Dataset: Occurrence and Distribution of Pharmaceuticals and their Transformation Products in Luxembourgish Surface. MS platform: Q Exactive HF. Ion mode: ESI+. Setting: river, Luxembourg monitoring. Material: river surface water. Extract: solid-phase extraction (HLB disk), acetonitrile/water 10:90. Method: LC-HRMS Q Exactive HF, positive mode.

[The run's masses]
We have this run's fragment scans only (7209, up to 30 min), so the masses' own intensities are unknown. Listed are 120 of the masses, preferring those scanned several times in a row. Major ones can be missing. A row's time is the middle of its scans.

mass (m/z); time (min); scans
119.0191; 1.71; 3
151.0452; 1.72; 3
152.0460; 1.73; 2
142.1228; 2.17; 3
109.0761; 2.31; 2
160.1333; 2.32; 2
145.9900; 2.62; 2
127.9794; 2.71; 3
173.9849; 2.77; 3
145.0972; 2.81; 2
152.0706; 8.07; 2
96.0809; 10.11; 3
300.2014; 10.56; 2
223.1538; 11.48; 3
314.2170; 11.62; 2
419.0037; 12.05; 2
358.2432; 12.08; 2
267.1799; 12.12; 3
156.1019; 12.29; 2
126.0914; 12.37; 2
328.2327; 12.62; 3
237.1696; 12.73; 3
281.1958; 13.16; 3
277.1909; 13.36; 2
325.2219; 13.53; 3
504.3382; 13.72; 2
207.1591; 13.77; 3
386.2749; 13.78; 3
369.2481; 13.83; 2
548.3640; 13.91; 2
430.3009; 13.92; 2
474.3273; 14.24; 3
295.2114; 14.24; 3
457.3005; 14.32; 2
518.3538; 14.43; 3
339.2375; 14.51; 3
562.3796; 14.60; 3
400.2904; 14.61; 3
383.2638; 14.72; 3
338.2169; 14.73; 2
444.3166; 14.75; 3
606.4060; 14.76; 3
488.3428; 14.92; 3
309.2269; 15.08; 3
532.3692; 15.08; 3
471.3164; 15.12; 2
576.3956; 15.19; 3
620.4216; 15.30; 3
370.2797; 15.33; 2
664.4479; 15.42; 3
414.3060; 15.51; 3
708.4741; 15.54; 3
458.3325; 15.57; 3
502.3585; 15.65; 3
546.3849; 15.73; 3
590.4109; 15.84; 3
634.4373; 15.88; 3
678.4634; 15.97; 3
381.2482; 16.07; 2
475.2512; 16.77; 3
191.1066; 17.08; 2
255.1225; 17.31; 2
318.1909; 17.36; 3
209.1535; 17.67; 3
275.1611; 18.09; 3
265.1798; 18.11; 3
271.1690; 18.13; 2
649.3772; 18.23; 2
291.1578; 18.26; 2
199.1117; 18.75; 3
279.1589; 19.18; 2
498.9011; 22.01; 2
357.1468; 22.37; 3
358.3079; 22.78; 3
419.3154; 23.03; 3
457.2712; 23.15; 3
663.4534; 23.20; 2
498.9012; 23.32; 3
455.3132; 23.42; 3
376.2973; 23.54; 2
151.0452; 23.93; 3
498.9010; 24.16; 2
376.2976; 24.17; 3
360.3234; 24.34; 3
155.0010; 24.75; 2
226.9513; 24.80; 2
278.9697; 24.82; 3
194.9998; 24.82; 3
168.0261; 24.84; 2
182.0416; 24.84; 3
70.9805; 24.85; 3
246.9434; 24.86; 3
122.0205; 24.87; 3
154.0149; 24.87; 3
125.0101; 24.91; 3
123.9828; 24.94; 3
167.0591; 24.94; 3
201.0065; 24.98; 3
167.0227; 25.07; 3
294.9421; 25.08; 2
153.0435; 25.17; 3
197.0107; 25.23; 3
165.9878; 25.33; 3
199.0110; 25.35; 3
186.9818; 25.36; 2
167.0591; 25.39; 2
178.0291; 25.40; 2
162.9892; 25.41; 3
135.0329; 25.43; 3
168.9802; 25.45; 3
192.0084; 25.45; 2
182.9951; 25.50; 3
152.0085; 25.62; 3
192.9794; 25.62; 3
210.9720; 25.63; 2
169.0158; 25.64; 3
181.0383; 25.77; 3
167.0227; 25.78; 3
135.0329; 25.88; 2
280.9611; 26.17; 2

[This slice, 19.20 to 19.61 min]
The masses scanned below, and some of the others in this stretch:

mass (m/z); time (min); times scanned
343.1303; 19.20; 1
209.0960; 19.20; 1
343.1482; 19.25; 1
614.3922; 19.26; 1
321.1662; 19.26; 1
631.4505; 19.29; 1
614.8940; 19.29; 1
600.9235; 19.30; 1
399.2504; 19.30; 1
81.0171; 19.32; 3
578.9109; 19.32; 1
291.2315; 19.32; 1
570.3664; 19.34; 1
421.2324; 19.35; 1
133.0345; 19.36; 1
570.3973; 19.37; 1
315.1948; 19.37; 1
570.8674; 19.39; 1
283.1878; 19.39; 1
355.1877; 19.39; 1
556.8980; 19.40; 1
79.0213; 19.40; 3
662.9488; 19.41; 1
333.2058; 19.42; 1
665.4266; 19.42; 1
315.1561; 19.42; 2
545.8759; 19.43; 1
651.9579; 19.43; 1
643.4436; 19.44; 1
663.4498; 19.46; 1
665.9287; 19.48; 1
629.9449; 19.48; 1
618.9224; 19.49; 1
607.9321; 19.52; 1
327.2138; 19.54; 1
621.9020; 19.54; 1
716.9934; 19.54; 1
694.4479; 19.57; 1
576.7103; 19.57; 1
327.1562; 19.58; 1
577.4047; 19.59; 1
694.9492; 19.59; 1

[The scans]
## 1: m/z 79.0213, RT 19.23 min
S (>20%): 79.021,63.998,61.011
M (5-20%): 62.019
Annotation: C2H6OS, seen as [M+H]+; assigned to Dimethyl sulfoxide, C[S+](C)[O-]. (p = 0.90).
Annotated peaks: 61.011 = C2H5S+ loss of H2O; 79.021 = C2H7OS+ (precursor)
Candidates for C2H6OS [M+H]+, with the chance of each: Dimethyl sulfoxide, C[S+](C)[O-]: 0.90; none of these: 0.10

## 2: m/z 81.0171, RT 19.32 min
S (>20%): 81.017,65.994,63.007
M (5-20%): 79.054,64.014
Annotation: Precursor loses H2O to 63.007. No formula scored well. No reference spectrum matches.

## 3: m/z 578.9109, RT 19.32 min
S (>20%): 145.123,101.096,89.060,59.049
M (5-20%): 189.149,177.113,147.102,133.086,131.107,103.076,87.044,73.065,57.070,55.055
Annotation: Low-mass fragments fit 147.102 C7H15O3+, 145.123 C8H17O2+, 133.086 C6H13O3+, 131.107 C7H15O2+, 103.076 C5H11O2+, 101.096 C6H13O+, 89.060 C4H9O2+, 87.044 C4H7O2+, 73.065 C4H9O+, 59.049 C3H7O+, 57.070 C4H9+, 55.055 C4H7+. Possible markers: 133.086 (polyethylene glycol unit), 89.060 (polyethylene glycol unit). No formula scored well. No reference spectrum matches.

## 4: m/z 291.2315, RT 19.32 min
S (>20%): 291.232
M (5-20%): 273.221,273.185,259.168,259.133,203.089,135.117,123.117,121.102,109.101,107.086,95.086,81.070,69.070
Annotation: Ion formula C19H31O2+; adduct and structure open. (p = 1.00).
Annotated peaks: 69.070 = C5H9+; 81.070 = C6H9+; 95.086 = C7H11+; 107.086 = C8H11+; 109.101 = C8H13+; 121.102 = C9H13+; 123.117 = C9H15+; 135.117 = C10H15+; 273.221 = C19H29O+ loss of H2O; 291.232 = C19H31O2+ (precursor)
Candidates for C19H30O2 [M+H]+, with the chance of each: 4-Androstenediol, CC12CCC(O)C=C1CCC1C2CCC2(C)C(O)CCC12: 0.10; none of these: 0.90

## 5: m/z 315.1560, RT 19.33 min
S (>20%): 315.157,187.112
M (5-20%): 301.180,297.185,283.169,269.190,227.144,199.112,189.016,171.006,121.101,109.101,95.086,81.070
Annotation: Likely formula C17H24O4 ([M+Na]+, ion C17H24NaO4+). This scan alone may not settle the call. (p = 0.87).
Annotated peaks: 81.070 = C6H9+; 95.086 = C7H11+; 109.101 = C8H13+; 121.101 = C9H13+; 187.112 = C13H15O+; 189.016 = C8H6NaO4+; 199.112 = C14H15O+; 227.144 = C16H19O+; 315.157 = C17H24NaO4+ (precursor)

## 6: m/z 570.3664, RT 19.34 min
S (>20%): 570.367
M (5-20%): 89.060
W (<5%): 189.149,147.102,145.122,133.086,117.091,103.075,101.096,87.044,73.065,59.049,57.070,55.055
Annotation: Low-mass fragments fit 145.122 C8H17O2+, 133.086 C6H13O3+, 117.091 C6H13O2+, 103.075 C5H11O2+, 101.096 C6H13O+, 89.060 C4H9O2+, 87.044 C4H7O2+, 73.065 C4H9O+, 59.049 C3H7O+, 57.070 C4H9+, 55.055 C4H7+. Possible markers: 133.086 (polyethylene glycol unit), 89.060 (polyethylene glycol unit). Formula candidates: C30H52NO9+, score 0.18. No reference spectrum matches.

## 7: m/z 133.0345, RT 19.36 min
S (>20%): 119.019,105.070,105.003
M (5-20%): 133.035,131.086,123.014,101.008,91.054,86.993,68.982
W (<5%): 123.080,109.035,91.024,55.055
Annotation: Probably not a sample metabolite as such: magnesium adduct ion, MgC3H9O4+. (p = 0.83)

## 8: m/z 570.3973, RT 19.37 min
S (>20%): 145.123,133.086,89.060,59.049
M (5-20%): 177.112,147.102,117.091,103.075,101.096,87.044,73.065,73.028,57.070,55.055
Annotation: Low-mass fragments fit 147.102 C7H15O3+, 145.123 C8H17O2+, 133.086 C6H13O3+, 117.091 C6H13O2+, 103.075 C5H11O2+, 101.096 C6H13O+, 89.060 C4H9O2+, 87.044 C4H7O2+, 73.065 C4H9O+, 73.028 C3H5O2+, 59.049 C3H7O+, 57.070 C4H9+, 55.055 C4H7+. Possible markers: 133.086 (polyethylene glycol unit), 89.060 (polyethylene glycol unit). No formula scored well. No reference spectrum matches.

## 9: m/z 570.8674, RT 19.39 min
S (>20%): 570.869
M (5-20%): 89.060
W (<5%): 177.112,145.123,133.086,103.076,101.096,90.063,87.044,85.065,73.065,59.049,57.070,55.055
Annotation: Low-mass fragments fit 145.123 C8H17O2+, 133.086 C6H13O3+, 103.076 C5H11O2+, 101.096 C6H13O+, 89.060 C4H9O2+, 87.044 C4H7O2+, 85.065 C5H9O+, 73.065 C4H9O+, 59.049 C3H7O+, 57.070 C4H9+, 55.055 C4H7+. Possible markers: 133.086 (polyethylene glycol unit), 89.060 (polyethylene glycol unit). No formula scored well. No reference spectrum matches.

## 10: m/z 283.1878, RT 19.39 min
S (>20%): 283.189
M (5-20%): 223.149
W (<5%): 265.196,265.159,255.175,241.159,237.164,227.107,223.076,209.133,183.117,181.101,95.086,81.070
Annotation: Low-mass fragments fit 81.070 C6H9+. No formula scored well. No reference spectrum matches.

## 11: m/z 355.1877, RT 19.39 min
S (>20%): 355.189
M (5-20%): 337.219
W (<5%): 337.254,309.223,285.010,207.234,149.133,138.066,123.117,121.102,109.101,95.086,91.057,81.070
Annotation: Likely formula C20H28O4 ([M+Na]+, ion C20H28NaO4+).

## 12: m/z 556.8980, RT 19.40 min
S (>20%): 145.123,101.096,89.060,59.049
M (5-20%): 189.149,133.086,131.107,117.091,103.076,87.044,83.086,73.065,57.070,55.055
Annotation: Low-mass fragments fit 145.123 C8H17O2+, 133.086 C6H13O3+, 131.107 C7H15O2+, 117.091 C6H13O2+, 103.076 C5H11O2+, 101.096 C6H13O+, 89.060 C4H9O2+, 87.044 C4H7O2+, 83.086 C6H11+, 73.065 C4H9O+, 59.049 C3H7O+, 57.070 C4H9+, 55.055 C4H7+. Possible markers: 133.086 (polyethylene glycol unit), 89.060 (polyethylene glycol unit). No formula scored well. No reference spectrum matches.

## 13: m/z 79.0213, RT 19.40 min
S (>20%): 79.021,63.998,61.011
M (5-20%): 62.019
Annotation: C2H6OS, seen as [M+H]+; assigned to Dimethyl sulfoxide, C[S+](C)[O-]. (p = 0.90).
Annotated peaks: 61.011 = C2H5S+ loss of H2O; 79.021 = C2H7OS+ (precursor)
Candidates for C2H6OS [M+H]+, with the chance of each: Dimethyl sulfoxide, C[S+](C)[O-]: 0.90; none of these: 0.10

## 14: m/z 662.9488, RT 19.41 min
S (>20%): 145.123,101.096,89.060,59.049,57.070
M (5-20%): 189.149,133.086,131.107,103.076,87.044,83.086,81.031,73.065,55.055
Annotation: Low-mass fragments fit 145.123 C8H17O2+, 133.086 C6H13O3+, 131.107 C7H15O2+, 103.076 C5H11O2+, 101.096 C6H13O+, 89.060 C4H9O2+, 87.044 C4H7O2+, 83.086 C6H11+, 73.065 C4H9O+, 59.049 C3H7O+, 57.070 C4H9+, 55.055 C4H7+. Possible markers: 89.060 (polyethylene glycol unit). No formula scored well. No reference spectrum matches.

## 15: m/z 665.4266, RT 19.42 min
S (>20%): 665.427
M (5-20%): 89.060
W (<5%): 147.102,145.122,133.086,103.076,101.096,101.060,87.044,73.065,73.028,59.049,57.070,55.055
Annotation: Formula candidates: C37H61O10+, score 0.81. The first would be C37H60O10 as [M+H]+. Under C37H61O10+: assigned product ions: 147.102 C7H15O3+, 145.122 C8H17O2+, 103.076 C5H11O2+, 101.096 C6H13O+, 101.060 C5H9O2+, 87.044 C4H7O2+, 73.065 C4H9O+, 73.028 C3H5O2+, 59.049 C3H7O+, 57.070 C4H9+, 55.055 C4H7+. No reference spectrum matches.

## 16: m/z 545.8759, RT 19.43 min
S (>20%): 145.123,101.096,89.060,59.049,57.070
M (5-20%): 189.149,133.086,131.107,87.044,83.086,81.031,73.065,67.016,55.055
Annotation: Low-mass fragments fit 145.123 C8H17O2+, 133.086 C6H13O3+, 131.107 C7H15O2+, 101.096 C6H13O+, 89.060 C4H9O2+, 87.044 C4H7O2+, 83.086 C6H11+, 73.065 C4H9O+, 59.049 C3H7O+, 57.070 C4H9+, 55.055 C4H7+. Possible markers: 89.060 (polyethylene glycol unit). No formula scored well. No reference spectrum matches.

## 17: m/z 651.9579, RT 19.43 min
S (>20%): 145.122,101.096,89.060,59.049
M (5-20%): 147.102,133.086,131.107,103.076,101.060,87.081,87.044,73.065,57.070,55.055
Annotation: Low-mass fragments fit 147.102 C7H15O3+, 145.122 C8H17O2+, 133.086 C6H13O3+, 131.107 C7H15O2+, 103.076 C5H11O2+, 101.096 C6H13O+, 101.060 C5H9O2+, 89.060 C4H9O2+, 87.081 C5H11O+, 87.044 C4H7O2+, 73.065 C4H9O+, 59.049 C3H7O+, 57.070 C4H9+, 55.055 C4H7+. Possible markers: 133.086 (polyethylene glycol unit), 89.060 (polyethylene glycol unit). No formula scored well. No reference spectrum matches.

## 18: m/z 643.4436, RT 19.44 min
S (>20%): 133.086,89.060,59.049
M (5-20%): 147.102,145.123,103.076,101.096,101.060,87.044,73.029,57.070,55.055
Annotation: Low-mass fragments fit 147.102 C7H15O3+, 145.123 C8H17O2+, 133.086 C6H13O3+, 103.076 C5H11O2+, 101.096 C6H13O+, 101.060 C5H9O2+, 89.060 C4H9O2+, 87.044 C4H7O2+, 73.029 C3H5O2+, 59.049 C3H7O+, 57.070 C4H9+, 55.055 C4H7+. Possible markers: 133.086 (polyethylene glycol unit), 89.060 (polyethylene glycol unit). Formula candidates: C35H63O10+, score 0.32. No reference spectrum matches.

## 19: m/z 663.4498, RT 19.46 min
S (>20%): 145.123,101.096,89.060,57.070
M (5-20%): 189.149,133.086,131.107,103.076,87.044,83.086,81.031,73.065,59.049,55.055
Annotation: Low-mass fragments fit 145.123 C8H17O2+, 133.086 C6H13O3+, 131.107 C7H15O2+, 103.076 C5H11O2+, 101.096 C6H13O+, 89.060 C4H9O2+, 87.044 C4H7O2+, 83.086 C6H11+, 73.065 C4H9O+, 59.049 C3H7O+, 57.070 C4H9+, 55.055 C4H7+. Possible markers: 89.060 (polyethylene glycol unit). Formula candidates: C38H63O9+, score 0.11. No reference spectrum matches.

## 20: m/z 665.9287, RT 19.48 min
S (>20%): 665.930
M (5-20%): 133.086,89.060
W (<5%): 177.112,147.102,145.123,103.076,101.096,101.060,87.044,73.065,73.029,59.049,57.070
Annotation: Low-mass fragments fit 147.102 C7H15O3+, 145.123 C8H17O2+, 133.086 C6H13O3+, 103.076 C5H11O2+, 101.096 C6H13O+, 101.060 C5H9O2+, 89.060 C4H9O2+, 87.044 C4H7O2+, 73.065 C4H9O+, 73.029 C3H5O2+, 59.049 C3H7O+, 57.070 C4H9+. Possible markers: 133.086 (polyethylene glycol unit), 89.060 (polyethylene glycol unit). No formula scored well. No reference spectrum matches.

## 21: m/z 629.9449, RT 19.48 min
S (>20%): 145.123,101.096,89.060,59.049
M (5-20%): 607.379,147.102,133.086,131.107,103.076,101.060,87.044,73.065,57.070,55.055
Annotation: Low-mass fragments fit 147.102 C7H15O3+, 145.123 C8H17O2+, 133.086 C6H13O3+, 131.107 C7H15O2+, 103.076 C5H11O2+, 101.096 C6H13O+, 101.060 C5H9O2+, 89.060 C4H9O2+, 87.044 C4H7O2+, 73.065 C4H9O+, 59.049 C3H7O+, 57.070 C4H9+, 55.055 C4H7+. Possible markers: 133.086 (polyethylene glycol unit), 89.060 (polyethylene glycol unit). No formula scored well. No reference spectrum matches.

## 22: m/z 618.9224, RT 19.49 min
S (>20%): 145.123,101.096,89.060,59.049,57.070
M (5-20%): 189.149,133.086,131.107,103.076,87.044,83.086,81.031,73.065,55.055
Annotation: Low-mass fragments fit 145.123 C8H17O2+, 133.086 C6H13O3+, 131.107 C7H15O2+, 103.076 C5H11O2+, 101.096 C6H13O+, 89.060 C4H9O2+, 87.044 C4H7O2+, 83.086 C6H11+, 73.065 C4H9O+, 59.049 C3H7O+, 57.070 C4H9+, 55.055 C4H7+. Possible markers: 133.086 (polyethylene glycol unit), 89.060 (polyethylene glycol unit). No formula scored well. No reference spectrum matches.

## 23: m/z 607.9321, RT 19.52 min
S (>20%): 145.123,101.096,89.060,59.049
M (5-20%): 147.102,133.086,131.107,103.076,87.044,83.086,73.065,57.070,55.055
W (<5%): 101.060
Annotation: Low-mass fragments fit 147.102 C7H15O3+, 145.123 C8H17O2+, 133.086 C6H13O3+, 131.107 C7H15O2+, 103.076 C5H11O2+, 101.096 C6H13O+, 89.060 C4H9O2+, 87.044 C4H7O2+, 83.086 C6H11+, 73.065 C4H9O+, 59.049 C3H7O+, 57.070 C4H9+, 55.055 C4H7+. Possible markers: 133.086 (polyethylene glycol unit), 89.060 (polyethylene glycol unit). No formula scored well. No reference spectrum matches.

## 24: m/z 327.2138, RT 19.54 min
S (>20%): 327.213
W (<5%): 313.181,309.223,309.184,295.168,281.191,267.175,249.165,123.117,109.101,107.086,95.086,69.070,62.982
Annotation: Ion formula probably C16H32NaO5+. This ion alone may not settle the call.

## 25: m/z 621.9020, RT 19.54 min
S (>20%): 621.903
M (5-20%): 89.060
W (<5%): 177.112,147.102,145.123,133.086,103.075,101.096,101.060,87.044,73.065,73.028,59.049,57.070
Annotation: Low-mass fragments fit 147.102 C7H15O3+, 145.123 C8H17O2+, 133.086 C6H13O3+, 103.075 C5H11O2+, 101.096 C6H13O+, 101.060 C5H9O2+, 89.060 C4H9O2+, 87.044 C4H7O2+, 73.065 C4H9O+, 73.028 C3H5O2+, 59.049 C3H7O+, 57.070 C4H9+. Possible markers: 133.086 (polyethylene glycol unit), 89.060 (polyethylene glycol unit). No formula scored well. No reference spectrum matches.

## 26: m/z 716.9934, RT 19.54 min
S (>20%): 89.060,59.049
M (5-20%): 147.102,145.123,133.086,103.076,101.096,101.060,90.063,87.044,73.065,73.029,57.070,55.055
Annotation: Low-mass fragments fit 147.102 C7H15O3+, 145.123 C8H17O2+, 133.086 C6H13O3+, 103.076 C5H11O2+, 101.096 C6H13O+, 101.060 C5H9O2+, 89.060 C4H9O2+, 87.044 C4H7O2+, 73.065 C4H9O+, 73.029 C3H5O2+, 59.049 C3H7O+, 57.070 C4H9+, 55.055 C4H7+. Possible markers: 133.086 (polyethylene glycol unit), 89.060 (polyethylene glycol unit). No formula scored well. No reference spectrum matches.

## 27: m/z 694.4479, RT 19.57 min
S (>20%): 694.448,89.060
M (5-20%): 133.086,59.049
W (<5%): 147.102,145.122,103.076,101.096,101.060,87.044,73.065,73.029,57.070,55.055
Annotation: Low-mass fragments fit 147.102 C7H15O3+, 145.122 C8H17O2+, 133.086 C6H13O3+, 103.076 C5H11O2+, 101.096 C6H13O+, 101.060 C5H9O2+, 89.060 C4H9O2+, 87.044 C4H7O2+, 73.065 C4H9O+, 73.029 C3H5O2+, 59.049 C3H7O+, 57.070 C4H9+, 55.055 C4H7+. Possible markers: 133.086 (polyethylene glycol unit), 89.060 (polyethylene glycol unit). No formula scored well. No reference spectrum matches.

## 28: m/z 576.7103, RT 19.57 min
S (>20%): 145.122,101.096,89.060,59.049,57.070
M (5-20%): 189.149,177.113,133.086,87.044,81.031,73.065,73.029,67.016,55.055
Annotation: Low-mass fragments fit 145.122 C8H17O2+, 133.086 C6H13O3+, 101.096 C6H13O+, 89.060 C4H9O2+, 87.044 C4H7O2+, 73.065 C4H9O+, 73.029 C3H5O2+, 59.049 C3H7O+, 57.070 C4H9+, 55.055 C4H7+. Possible markers: 133.086 (polyethylene glycol unit), 89.060 (polyethylene glycol unit). No formula scored well. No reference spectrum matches.

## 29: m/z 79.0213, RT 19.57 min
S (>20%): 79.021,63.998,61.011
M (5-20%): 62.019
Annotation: C2H6OS, seen as [M+H]+; assigned to Dimethyl sulfoxide, C[S+](C)[O-]. (p = 0.90).
Annotated peaks: 61.011 = C2H5S+ loss of H2O; 79.021 = C2H7OS+ (precursor)
Candidates for C2H6OS [M+H]+, with the chance of each: Dimethyl sulfoxide, C[S+](C)[O-]: 0.90; none of these: 0.10

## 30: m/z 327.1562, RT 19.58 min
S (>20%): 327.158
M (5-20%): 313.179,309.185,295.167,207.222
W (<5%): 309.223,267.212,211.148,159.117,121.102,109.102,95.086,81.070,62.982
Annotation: Likely formula C18H24O4 ([M+Na]+, ion C18H24NaO4+).

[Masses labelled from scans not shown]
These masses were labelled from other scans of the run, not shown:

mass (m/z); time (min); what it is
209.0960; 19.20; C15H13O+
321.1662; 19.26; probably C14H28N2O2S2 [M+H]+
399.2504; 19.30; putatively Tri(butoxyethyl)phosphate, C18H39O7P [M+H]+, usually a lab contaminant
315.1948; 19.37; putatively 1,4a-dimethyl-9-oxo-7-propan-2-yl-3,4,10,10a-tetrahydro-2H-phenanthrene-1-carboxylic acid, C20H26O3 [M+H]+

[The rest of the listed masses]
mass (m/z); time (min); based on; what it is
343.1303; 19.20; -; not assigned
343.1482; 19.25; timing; probably [M+Na]+ of the molecule that gives 321.1662 (C14H28N2O2S2)
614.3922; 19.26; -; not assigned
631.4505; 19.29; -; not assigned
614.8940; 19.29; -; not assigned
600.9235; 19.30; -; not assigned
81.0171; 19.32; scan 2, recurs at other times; not assigned (perhaps background, or a peak's tail)
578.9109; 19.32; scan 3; not assigned
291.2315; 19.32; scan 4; C19H31O2+
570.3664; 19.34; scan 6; not assigned
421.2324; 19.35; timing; probably [M+Na]+ of the molecule that gives 399.2504 (putatively Tri(butoxyethyl)phosphate), usually a lab contaminant
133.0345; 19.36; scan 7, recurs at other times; probably a magnesium adduct ion (perhaps background, or a peak's tail)
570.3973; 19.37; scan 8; not assigned
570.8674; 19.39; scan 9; not assigned
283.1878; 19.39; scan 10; not assigned
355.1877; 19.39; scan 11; probably C20H28O4 [M+Na]+
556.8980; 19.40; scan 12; not assigned
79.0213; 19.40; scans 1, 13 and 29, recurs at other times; Dimethyl sulfoxide, C2H6OS [M+H]+, usually a lab contaminant (perhaps background, or a peak's tail)
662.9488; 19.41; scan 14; not assigned
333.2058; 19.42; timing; probably [M+H]+ of the molecule that gives 355.1877 (C20H28O4)
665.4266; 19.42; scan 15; not assigned
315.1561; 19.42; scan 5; probably C17H24O4 [M+Na]+
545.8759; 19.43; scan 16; not assigned
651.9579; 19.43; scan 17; not assigned
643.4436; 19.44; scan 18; not assigned
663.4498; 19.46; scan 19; not assigned
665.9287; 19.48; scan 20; not assigned
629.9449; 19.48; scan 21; not assigned
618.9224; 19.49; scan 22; not assigned
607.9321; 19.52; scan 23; not assigned
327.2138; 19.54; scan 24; tentatively C16H32NaO5+
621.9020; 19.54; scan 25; not assigned
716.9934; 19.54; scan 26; not assigned
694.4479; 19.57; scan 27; not assigned
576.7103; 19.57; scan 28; not assigned
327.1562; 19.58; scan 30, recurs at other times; probably C18H24O4 [M+Na]+ (perhaps background, or a peak's tail)
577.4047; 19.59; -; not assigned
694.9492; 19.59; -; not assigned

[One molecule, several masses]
- At 19.26 min, 2 masses probably come from one molecule, C14H28N2O2S2: 321.1662 [M+H]+ and 343.1482 [M+Na]+.
- At 19.30 min, 2 masses probably come from one molecule, putatively Tri(butoxyethyl)phosphate (C18H39O7P), usually a lab contaminant: 399.2504 [M+H]+ and 421.2324 [M+Na]+.
- At 19.39 min, 2 masses probably come from one molecule, C20H28O4: 355.1877 [M+Na]+ and 333.2058 [M+H]+.